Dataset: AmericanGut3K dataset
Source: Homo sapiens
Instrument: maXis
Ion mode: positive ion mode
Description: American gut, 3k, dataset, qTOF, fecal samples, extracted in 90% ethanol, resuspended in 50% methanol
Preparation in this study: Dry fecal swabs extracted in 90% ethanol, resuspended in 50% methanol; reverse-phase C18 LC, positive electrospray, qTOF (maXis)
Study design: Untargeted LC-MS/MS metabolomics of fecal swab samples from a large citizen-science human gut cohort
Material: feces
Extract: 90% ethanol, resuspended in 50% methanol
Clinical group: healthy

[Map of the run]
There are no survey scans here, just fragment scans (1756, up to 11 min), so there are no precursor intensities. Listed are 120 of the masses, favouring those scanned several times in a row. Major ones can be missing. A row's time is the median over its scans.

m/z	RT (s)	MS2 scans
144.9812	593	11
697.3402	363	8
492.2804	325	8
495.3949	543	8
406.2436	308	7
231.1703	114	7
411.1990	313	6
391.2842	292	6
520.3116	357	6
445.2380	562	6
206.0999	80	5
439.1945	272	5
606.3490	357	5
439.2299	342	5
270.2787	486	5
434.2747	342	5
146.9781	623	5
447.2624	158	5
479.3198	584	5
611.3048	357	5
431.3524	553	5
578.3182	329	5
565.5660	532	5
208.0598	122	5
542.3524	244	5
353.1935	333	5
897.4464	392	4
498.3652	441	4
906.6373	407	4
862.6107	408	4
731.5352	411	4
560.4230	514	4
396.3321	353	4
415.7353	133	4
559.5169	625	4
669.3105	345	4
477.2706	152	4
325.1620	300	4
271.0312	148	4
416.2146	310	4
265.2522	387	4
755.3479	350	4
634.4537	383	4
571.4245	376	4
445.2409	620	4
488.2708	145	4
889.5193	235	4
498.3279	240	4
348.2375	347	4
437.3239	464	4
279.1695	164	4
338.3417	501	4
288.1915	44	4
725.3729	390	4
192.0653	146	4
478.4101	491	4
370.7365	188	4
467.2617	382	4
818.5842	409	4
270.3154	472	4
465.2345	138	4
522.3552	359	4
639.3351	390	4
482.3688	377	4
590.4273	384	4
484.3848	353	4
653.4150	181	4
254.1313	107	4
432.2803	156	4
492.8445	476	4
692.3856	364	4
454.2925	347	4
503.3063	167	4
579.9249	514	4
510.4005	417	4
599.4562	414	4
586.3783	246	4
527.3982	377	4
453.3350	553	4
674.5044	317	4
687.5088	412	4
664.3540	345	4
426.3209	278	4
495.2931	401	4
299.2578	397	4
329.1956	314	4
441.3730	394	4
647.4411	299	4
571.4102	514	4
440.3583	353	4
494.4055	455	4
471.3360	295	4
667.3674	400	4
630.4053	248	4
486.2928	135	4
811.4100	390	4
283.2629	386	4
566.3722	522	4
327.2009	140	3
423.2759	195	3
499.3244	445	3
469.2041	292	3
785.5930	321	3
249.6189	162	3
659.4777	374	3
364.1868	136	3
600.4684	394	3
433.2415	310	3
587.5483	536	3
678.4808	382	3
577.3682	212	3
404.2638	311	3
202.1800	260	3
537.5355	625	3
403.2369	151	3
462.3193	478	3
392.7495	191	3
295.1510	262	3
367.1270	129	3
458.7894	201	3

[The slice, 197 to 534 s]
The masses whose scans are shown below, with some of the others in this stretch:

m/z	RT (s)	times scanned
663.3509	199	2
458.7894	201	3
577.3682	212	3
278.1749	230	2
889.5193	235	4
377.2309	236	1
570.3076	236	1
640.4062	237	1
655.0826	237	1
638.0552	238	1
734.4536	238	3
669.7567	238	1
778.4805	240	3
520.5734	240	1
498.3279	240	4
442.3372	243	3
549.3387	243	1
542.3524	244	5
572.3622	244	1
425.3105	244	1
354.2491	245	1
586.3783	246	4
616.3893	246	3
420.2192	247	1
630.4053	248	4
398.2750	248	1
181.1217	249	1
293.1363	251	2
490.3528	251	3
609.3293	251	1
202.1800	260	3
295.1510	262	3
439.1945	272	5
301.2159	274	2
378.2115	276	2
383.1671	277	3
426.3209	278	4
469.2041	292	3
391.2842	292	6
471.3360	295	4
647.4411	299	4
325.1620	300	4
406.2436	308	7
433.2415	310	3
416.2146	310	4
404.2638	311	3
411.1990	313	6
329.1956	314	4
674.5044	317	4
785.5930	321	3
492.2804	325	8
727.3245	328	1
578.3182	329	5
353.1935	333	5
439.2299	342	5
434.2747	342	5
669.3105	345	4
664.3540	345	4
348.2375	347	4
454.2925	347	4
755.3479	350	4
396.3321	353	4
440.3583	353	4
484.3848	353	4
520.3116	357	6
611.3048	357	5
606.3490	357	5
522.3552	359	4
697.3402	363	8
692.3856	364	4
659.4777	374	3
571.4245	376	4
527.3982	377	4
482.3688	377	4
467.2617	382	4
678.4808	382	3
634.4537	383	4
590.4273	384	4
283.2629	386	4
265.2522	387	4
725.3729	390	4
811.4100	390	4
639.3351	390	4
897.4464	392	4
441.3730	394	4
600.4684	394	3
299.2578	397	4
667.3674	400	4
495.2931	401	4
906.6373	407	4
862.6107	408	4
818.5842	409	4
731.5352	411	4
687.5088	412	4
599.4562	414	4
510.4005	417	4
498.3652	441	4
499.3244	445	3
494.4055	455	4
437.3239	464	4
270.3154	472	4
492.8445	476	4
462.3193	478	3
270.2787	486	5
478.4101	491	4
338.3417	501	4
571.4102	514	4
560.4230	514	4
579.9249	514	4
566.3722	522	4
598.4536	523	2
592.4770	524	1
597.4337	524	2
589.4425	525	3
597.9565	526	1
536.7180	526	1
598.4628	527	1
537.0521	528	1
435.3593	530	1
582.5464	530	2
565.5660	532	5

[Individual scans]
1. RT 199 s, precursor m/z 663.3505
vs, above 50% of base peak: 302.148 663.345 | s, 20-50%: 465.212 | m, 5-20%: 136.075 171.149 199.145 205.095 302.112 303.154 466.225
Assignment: [M+H]+ of C35H46N6O7; probably Tynorphin, CC(C)C(N)C(=O)NC(C(=O)NC(Cc1ccc(O)cc1)C(=O)N1CCCC1C(=O)NC(Cc1c[nH]c2ccccc12)C(=O)O)C(C)C or a near isomer. Estimated probability 0.72.
Fragment ions: 136.075 C8H10NO+ | 171.149 C9H19N2O+ | 302.112 C15H16N3O4+ | 302.148 C16H20N3O3+ | 465.212 C25H29N4O5+ | 663.345 precursor

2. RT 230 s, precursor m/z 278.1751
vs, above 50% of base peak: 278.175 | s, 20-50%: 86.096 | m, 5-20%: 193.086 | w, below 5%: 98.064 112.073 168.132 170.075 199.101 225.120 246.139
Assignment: Ion C16H24NO3+, likely [M+H]+ of C16H23NO3; structure open. Estimated probability 0.92.
Fragment ions: 86.096 C5H12N+ | 193.086 C11H13O3+ (loss of C5H11N) | 278.175 precursor

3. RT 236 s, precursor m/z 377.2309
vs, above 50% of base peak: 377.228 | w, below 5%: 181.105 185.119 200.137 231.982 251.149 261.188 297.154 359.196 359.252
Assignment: Ion formula probably C20H34NaO5+. This scan alone may not settle the call.

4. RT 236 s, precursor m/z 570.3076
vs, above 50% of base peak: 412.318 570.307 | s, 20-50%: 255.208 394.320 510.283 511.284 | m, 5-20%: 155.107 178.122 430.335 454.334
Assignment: Ion formula probably C29H48NO8S+. This scan alone may not settle the call.

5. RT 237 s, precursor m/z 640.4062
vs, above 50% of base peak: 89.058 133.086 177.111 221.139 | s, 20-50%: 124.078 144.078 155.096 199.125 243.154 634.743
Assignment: Small ions: 133.086 C6H13O3+. Possible markers: 133.086 (polyethylene glycol unit).

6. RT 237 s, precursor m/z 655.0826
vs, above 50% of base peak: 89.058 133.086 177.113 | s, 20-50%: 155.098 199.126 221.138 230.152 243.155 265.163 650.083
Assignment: Small ions: 133.086 C6H13O3+, 89.058 C4H9O2+. Possible markers: 133.086 (polyethylene glycol unit), 89.058 (polyethylene glycol unit).

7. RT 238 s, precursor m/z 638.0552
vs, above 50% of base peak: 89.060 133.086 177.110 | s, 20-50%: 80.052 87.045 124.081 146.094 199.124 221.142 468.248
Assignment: Small ions: 89.060 C4H9O2+, 87.045 C4H7O2+. Possible markers: 89.060 (polyethylene glycol unit).

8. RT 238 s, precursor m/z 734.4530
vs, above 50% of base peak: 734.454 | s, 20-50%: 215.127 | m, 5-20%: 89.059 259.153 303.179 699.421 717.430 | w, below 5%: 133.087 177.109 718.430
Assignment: Ion C33H68NO16+, likely [M+NH4]+ of C33H64O16; structure open. Estimated probability 0.89.
Chance of each structure for C33H64O16 [M+NH4]+: O=C(O)CCCCCCCC(=O)OCCOCCOCCOCCOCCOCCOCCOCCOCCOCCOCCOCCO (in silico) 19% | something else 81%
Fragment ions: 89.059 C4H9O2+ | 133.087 C6H13O3+ | 215.127 C11H19O4+ | 259.153 C13H23O5+ | 303.179 C15H27O6+ | 717.430 C33H65O16+ (loss of NH3) | 734.454 precursor

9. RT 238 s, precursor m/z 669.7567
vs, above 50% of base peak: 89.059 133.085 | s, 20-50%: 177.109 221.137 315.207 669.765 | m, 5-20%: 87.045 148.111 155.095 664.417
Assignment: Small ions: 148.111 C10H14N+, 89.059 C4H9O2+, 87.045 C4H7O2+. Possible markers: 89.059 (polyethylene glycol unit).

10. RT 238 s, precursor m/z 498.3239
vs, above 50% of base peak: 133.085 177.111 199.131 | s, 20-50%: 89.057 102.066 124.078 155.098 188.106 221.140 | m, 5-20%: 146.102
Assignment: Ion formula probably C23H48NO10+. This scan alone may not settle the call. Estimated probability 0.66.
Fragment ions: 133.085 C6H13O3+ | 188.106 C12H14NO+ | 199.131 C11H19O3+ | 221.140 C13H19NO2+•

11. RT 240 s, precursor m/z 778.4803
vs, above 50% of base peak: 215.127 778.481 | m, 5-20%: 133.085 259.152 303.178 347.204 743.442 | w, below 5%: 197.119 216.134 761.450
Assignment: Ion C35H72NO17+, likely [M+NH4]+ of C35H68O17; structure open. This scan alone may not settle the call. Estimated probability 0.89.
Chance of each structure for C35H68O17 [M+NH4]+: O=C(O)CCCCCCCC(=O)OCCOCCOCCOCCOCCOCCOCCOCCOCCOCCOCCOCCOCCO (in silico) 16% | something else 84%
Fragment ions: 133.085 C6H13O3+ | 215.127 C11H19O4+ | 259.152 C13H23O5+ | 303.178 C15H27O6+ | 347.204 C17H31O7+ | 743.442 C35H67O16+ (loss of H2O + NH3) | 761.450 C35H69O17+ (loss of NH3) | 778.481 precursor

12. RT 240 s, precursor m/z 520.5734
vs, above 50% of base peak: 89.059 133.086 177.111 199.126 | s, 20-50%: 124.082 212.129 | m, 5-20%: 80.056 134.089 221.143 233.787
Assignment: Small ions: 133.086 C6H13O3+, 89.059 C4H9O2+. Possible markers: 133.086 (polyethylene glycol unit), 89.059 (polyethylene glycol unit).

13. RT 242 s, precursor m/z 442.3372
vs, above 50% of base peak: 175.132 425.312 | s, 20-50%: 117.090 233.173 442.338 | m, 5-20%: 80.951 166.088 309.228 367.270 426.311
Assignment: [M+NH4]+ of C21H44O8; a weak lead is PPG (7), CC(O)COC(C)COC(C)COC(C)COC(C)COC(C)COC(C)CO or something close to it. Estimated probability 0.58.
Chance of each structure for C21H44O8 [M+NH4]+: PPG (7), CC(O)COC(C)COC(C)COC(C)COC(C)COC(C)COC(C)CO 43% | something else 57%
Fragment ions: 117.090 C6H13O2+ | 175.132 C9H19O3+ | 233.173 C12H25O4+ | 367.270 C18H39O7+ (loss of C3H9NO) | 425.312 C21H45O8+ (loss of NH3) | 442.338 precursor

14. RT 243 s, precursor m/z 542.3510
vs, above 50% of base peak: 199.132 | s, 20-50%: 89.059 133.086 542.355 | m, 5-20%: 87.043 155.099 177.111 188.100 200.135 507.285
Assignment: Ion formula probably C25H52NO11+. This scan alone may not settle the call. Estimated probability 0.79.
Fragment ions: 89.059 C4H9O2+ | 133.086 C6H13O3+ | 199.132 C11H19O3+ | 542.355 precursor

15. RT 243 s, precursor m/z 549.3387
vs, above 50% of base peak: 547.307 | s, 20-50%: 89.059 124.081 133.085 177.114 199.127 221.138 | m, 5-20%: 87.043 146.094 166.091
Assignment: Small ions: 89.059 C4H9O2+, 87.043 C4H7O2+. Possible markers: 89.059 (polyethylene glycol unit).

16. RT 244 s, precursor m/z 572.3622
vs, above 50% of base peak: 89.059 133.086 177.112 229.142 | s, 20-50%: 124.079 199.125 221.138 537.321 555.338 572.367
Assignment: Ion formula probably C26H54NO12+. This scan alone may not settle the call. Estimated probability 0.73.
Fragment ions: 89.059 C4H9O2+ | 133.086 C6H13O3+ | 221.138 C10H21O5+ | 229.142 C12H21O4+ | 555.338 C26H51O12+ (loss of NH3) | 572.367 precursor

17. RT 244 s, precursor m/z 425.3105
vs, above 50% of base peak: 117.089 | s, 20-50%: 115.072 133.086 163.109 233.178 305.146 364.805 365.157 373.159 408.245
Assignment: Appears at about the same time as scan 13, and the two masses fit one molecule, C21H44O8, as [M+NH4]+ there and [M+H]+ here. That would make the ion C21H45O8+.

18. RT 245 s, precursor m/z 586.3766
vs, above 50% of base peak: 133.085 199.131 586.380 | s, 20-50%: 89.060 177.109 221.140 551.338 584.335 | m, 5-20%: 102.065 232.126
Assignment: Ion formula probably C27H56NO12+. This scan alone may not settle the call.

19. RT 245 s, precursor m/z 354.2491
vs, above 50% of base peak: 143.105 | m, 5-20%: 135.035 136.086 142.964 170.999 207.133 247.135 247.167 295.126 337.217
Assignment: The ion is C16H36NO7+. This scan alone may not settle the call. Some main peaks are unassigned, so the spectrum may be mixed.

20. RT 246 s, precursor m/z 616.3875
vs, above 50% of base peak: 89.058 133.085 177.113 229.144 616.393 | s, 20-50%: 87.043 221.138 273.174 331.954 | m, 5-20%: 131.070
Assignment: Ion formula probably C28H58NO13+. This scan alone may not settle the call.

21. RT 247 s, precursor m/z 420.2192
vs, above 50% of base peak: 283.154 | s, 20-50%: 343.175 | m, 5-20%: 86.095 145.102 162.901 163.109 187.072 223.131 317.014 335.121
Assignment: Small ions: 145.102 C11H13+.

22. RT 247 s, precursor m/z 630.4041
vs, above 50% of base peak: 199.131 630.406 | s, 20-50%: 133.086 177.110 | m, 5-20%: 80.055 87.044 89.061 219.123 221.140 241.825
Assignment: Ion formula probably C29H60NO13+. This scan alone may not settle the call.

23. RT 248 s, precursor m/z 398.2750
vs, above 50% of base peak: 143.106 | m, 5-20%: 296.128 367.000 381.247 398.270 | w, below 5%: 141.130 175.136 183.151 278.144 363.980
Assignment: Ion formula probably C18H40NO8+. Estimated probability 0.56.
Chance of each structure for C18H36O8 [M+NH4]+: CCCCCC(=O)OCCOCCOCCOCCOCCOCCO 9% | CC(=O)CCCCOCCOCCOCCOCCOCCOCCO 8% | OCCOCCOCCOC1(OCCOCCOCCO)CCCCC1 3% | something else 80%
Fragment ions: 143.106 C8H15O2+ | 381.247 C18H37O8+ (loss of NH3) | 398.270 precursor

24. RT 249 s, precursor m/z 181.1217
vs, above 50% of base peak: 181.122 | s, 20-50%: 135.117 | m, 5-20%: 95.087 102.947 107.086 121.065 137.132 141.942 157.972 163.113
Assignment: Ion C11H17O2+, likely [M+H]+ of C11H16O2; structure open.

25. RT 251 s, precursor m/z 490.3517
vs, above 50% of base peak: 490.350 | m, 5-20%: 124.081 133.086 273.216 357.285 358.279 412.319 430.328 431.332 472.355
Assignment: The ion is C29H48NO5+. This scan alone may not settle the call.

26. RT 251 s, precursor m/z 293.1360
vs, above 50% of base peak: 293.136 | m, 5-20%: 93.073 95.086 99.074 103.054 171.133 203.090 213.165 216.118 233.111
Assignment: Ion formula probably C14H22NaO5+.

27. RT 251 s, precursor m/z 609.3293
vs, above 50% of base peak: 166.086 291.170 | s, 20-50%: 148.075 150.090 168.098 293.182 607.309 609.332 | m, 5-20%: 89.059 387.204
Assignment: Ion C33H45N4O7+, likely [M+H]+ of C33H44N4O7; structure open. This scan alone may not settle the call. Estimated probability 0.81.
Chance of each structure for C33H44N4O7 [M+H]+: CCC1=C(C)C(Cc2[nH]c(Cc3[nH]c(CC4NC(=O)C(C)=C4CCO)c(C)c3CCC(=O)O)c(CCC(=O)O)c2C)NC1=O 25% | CC=C1C(=O)NC(Cc2[nH]c(Cc3[nH]c(=CC4NC(=O)C(C)C4CC)c(=CO)c3CCC(=O)O)c(CCC(=O)O)c2C)C1C 3% | CCC1C(=O)NC(Cc2[nH]c(Cc3[nH]c(C=C4NC(=O)C(C)C4CC)c(C)c3CCC(=O)O)c(CCC(=O)O)c2C)C1=CO 3% | something else 69%
Fragment ions: 148.075 C9H10NO+ | 166.086 C9H12NO2+ | 168.098 C4H14N3O4+ | 291.170 C16H23N2O3+ | 293.182 C11H25N4O5+ | 609.332 precursor

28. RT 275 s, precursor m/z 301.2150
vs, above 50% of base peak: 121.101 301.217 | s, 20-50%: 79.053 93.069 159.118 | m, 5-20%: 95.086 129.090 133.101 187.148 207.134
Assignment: Ion formula probably C20H29O2+. Estimated probability 0.87.
Chance of each structure for C20H28O2 [M+H]+: CC1CC23C=CC4C(C)(C(=O)O)CC=CC4(C)C2CCC1C3 9% | CC1CC23C=CC4C(C)(C(=O)O)CC=CC4(C)C2CC1CC3 3% | something else 88%
Fragment ions: 93.069 C7H9+ | 95.086 C7H11+ | 121.101 C9H13+ | 133.101 C10H13+ | 187.148 C14H19+ | 301.217 precursor

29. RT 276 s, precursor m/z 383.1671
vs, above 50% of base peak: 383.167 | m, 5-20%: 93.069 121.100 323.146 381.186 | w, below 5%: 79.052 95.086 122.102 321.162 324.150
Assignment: Ion formula probably C17H28NaO8+. This scan alone may not settle the call. Estimated probability 0.81.
Fragment ions: 95.086 C7H11+ | 121.100 C9H13+ | 323.146 C15H24NaO6+ (loss of C2H4O2) | 383.167 precursor

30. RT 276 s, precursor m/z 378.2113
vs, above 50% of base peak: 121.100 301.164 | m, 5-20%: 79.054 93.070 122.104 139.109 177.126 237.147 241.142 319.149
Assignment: Ion formula probably C17H32NO8+. This scan alone may not settle the call.

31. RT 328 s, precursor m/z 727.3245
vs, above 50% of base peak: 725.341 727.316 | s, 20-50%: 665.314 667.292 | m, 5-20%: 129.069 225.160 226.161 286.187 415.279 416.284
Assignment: Small ions: 129.069 C10H9+.

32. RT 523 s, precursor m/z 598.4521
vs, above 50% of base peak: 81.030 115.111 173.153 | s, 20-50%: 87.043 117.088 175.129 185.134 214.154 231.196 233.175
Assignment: Ion formula probably C30H64NO10+. This scan alone may not settle the call.

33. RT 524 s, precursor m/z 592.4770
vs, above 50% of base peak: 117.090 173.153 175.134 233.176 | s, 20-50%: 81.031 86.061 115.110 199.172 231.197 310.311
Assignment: Ion formula probably C32H66NO8+. This scan alone may not settle the call.

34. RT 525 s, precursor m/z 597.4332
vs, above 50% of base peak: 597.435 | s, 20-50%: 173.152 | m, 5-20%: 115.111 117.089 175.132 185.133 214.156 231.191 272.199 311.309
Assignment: Ion formula probably C32H62NaO8+. This ion alone may not settle the call. Estimated probability 0.73.
Fragment ions: 115.111 C7H15O+ | 173.152 C10H21O2+ | 175.132 C9H19O3+ | 597.435 precursor

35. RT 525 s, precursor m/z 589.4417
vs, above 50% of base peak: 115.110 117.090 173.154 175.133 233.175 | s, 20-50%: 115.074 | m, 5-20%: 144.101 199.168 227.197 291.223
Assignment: Ion formula probably C36H61O6+. This scan alone may not settle the call.

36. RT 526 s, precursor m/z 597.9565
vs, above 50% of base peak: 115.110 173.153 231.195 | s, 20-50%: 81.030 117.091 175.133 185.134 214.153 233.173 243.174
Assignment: Small ions: 117.091 C6H13O2+.

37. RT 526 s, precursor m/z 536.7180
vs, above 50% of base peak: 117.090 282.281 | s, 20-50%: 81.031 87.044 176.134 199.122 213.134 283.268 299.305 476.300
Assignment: Small ions: 87.044 C4H7O2+.

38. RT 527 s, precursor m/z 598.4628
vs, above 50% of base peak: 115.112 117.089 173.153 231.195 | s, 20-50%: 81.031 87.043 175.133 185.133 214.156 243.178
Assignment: Small ions: 87.043 C4H7O2+.

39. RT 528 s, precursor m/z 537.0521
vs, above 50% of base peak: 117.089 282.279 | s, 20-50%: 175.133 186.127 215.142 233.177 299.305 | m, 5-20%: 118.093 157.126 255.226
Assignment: No confident match or formula.

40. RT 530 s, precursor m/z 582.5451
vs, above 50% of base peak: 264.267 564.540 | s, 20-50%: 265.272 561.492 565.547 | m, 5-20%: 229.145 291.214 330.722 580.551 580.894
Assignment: Probably Cer 36:1;O3, C36H71NO4, as [M+H]+.

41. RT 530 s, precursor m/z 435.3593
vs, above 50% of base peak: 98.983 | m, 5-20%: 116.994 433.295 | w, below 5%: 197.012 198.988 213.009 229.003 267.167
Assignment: [M+H]+ of C24H51O4P; best candidate, uncertain: Tris(2-ethylhexyl)phosphate, CCCCC(CC)COP(=O)(OCC(CC)CCCC)OCC(CC)CCCC. This scan alone may not settle the call. Estimated probability 0.62.
Chance of each structure for C24H51O4P [M+H]+: Tris(2-ethylhexyl)phosphate, CCCCC(CC)COP(=O)(OCC(CC)CCCC)OCC(CC)CCCC 62% | dodecyl dihexyl phosphate, CCCCCCCCCCCCOP(=O)(OCCCCCC)OCCCCCC 7% | trioctyl phosphate, CCCCCCCCOP(=O)(OCCCCCCCC)OCCCCCCCC 5% | didodecyl hydrogen phosphate, CCCCCCCCCCCCOP(=O)(O)OCCCCCCCCCCCC 3% | something else 23%
Fragment ions: 98.983 H4O4P+

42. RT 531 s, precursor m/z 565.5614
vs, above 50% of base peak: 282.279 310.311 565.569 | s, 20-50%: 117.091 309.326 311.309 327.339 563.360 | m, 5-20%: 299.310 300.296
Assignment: Small ions: 117.091 C6H13O2+.

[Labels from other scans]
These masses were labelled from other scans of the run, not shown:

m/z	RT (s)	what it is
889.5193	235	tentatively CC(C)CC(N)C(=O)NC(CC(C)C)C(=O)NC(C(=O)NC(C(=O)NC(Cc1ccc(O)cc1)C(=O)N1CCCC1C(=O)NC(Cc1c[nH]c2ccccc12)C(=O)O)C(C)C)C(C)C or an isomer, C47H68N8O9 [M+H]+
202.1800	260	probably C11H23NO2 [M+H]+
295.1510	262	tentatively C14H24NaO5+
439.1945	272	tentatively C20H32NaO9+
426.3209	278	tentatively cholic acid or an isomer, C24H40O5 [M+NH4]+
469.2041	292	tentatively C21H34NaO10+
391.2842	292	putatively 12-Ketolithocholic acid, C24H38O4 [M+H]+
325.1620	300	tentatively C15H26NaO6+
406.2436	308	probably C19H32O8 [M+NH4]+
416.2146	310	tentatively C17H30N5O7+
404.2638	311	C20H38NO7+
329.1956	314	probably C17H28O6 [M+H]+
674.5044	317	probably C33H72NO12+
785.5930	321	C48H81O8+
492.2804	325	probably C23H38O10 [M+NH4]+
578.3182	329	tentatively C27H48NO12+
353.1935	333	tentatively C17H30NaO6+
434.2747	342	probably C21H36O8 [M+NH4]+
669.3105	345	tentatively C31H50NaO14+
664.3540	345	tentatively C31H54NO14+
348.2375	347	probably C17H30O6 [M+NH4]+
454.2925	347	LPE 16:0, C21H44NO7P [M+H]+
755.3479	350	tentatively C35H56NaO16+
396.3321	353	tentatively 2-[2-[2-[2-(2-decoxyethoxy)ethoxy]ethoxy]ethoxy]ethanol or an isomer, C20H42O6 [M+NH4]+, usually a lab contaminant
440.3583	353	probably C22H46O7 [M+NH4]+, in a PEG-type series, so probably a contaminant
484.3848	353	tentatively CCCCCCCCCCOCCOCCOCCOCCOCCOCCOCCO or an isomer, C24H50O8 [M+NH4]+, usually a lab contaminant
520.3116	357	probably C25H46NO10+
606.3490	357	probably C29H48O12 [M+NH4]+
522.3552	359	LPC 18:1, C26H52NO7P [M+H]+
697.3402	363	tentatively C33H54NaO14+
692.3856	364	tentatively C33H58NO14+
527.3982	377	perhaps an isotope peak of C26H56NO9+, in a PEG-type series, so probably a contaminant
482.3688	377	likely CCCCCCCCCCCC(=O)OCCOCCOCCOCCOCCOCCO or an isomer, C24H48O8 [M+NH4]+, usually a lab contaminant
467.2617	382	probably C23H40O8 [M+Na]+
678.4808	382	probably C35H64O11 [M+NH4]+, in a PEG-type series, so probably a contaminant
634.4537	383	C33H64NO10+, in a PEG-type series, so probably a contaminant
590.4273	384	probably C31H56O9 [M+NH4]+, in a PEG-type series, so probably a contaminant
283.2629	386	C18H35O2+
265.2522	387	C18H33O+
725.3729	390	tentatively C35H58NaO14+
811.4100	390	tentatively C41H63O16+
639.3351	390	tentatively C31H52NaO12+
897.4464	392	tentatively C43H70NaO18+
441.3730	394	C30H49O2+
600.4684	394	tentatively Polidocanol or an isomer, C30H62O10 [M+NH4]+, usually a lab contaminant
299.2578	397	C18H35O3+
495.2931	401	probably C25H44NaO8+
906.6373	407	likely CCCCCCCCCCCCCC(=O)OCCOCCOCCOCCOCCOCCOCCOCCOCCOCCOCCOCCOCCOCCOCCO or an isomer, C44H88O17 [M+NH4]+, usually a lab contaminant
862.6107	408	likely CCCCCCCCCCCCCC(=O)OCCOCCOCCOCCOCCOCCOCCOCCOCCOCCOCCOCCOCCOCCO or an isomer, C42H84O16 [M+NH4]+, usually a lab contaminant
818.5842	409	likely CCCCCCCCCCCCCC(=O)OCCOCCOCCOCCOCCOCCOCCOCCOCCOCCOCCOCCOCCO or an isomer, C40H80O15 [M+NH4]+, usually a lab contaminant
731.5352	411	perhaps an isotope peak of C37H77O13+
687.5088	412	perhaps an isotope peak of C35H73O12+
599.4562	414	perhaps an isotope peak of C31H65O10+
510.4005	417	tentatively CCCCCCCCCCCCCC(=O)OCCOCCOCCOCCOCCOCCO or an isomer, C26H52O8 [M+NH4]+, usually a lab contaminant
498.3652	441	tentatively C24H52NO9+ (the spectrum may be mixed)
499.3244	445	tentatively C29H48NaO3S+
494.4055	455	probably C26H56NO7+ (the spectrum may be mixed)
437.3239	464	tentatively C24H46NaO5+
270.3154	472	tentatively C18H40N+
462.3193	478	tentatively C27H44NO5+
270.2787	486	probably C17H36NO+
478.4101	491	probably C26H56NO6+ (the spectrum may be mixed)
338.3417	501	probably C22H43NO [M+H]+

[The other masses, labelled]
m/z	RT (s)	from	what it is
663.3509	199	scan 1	likely Tynorphin or an isomer, C35H46N6O7 [M+H]+
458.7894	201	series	likely an ethoxylated polymer, one of a series with steps of C2H4O
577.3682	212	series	likely an ethoxylated polymer, one of a series with steps of C2H4O
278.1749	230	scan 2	probably C16H23NO3 [M+H]+
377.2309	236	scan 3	tentatively C20H34NaO5+
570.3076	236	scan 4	tentatively C29H48NO8S+
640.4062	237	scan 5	unlabelled
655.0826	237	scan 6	unlabelled
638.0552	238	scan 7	unlabelled
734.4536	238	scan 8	probably C33H64O16 [M+NH4]+
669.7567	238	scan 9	unlabelled
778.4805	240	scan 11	probably C35H68O17 [M+NH4]+
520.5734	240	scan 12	unlabelled
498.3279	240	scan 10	tentatively C23H48NO10+, in a PEG-type series, so probably a contaminant
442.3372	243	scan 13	tentatively PPG (7) or an isomer, C21H44O8 [M+NH4]+, usually a lab contaminant
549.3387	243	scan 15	unlabelled
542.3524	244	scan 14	tentatively C25H52NO11+, in a PEG-type series, so probably a contaminant
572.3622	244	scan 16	tentatively C26H54NO12+
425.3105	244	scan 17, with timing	probably [M+H]+ of the molecule that gives 442.3372 (tentatively PPG (7) or an isomer), usually a lab contaminant
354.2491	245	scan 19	probably C16H36NO7+ (the spectrum may be mixed)
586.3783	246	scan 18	tentatively C27H56NO12+, in a PEG-type series, so probably a contaminant
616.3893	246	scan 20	tentatively C28H58NO13+
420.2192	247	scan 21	unlabelled
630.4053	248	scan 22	tentatively C29H60NO13+, in a PEG-type series, so probably a contaminant
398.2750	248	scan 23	tentatively C18H40NO8+
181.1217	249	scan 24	probably C11H16O2 [M+H]+
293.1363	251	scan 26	tentatively C14H22NaO5+
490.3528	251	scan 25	probably C29H48NO5+
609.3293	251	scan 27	probably C33H44N4O7 [M+H]+
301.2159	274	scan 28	tentatively C20H29O2+
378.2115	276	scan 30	tentatively C17H32NO8+
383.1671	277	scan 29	tentatively C17H28NaO8+
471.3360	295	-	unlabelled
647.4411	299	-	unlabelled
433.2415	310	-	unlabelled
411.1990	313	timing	probably [M+Na]+ of the molecule that gives 406.2436 (C19H32O8)
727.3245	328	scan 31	unlabelled
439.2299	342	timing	probably [M+Na]+ of the molecule that gives 434.2747 (C21H36O8)
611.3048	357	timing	probably [M+Na]+ of the molecule that gives 606.3490 (C29H48O12)
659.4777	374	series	likely an ethoxylated polymer, one of a series with steps of C2H4O
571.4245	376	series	likely an ethoxylated polymer, one of a series with steps of C2H4O
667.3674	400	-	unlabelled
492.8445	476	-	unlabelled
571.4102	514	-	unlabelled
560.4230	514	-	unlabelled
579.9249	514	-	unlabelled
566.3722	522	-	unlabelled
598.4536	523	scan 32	tentatively C30H64NO10+
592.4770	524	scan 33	tentatively C32H66NO8+
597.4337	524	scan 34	tentatively C32H62NaO8+
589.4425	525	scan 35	tentatively C36H61O6+
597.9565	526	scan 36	unlabelled
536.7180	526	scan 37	unlabelled
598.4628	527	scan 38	unlabelled
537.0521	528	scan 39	unlabelled
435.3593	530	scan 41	tentatively Tris(2-ethylhexyl)phosphate, C24H51O4P [M+H]+, usually a lab contaminant
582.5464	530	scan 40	likely Cer 36:1;O3, C36H71NO4 [M+H]+
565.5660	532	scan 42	unlabelled

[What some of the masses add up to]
- At 243 s, 2 masses probably come from one molecule, tentatively PPG (7) or an isomer (C21H44O8), usually a lab contaminant: 442.3372 [M+NH4]+ and 425.3105 [M+H]+.
- At 308 s, 2 masses probably come from one molecule, C19H32O8: 406.2436 [M+NH4]+ and 411.1990 [M+Na]+.
- At 342 s, 2 masses probably come from one molecule, C21H36O8: 434.2747 [M+NH4]+ and 439.2299 [M+Na]+.
- At 357 s, 2 masses probably come from one molecule, C29H48O12: 606.3490 [M+NH4]+ and 611.3048 [M+Na]+.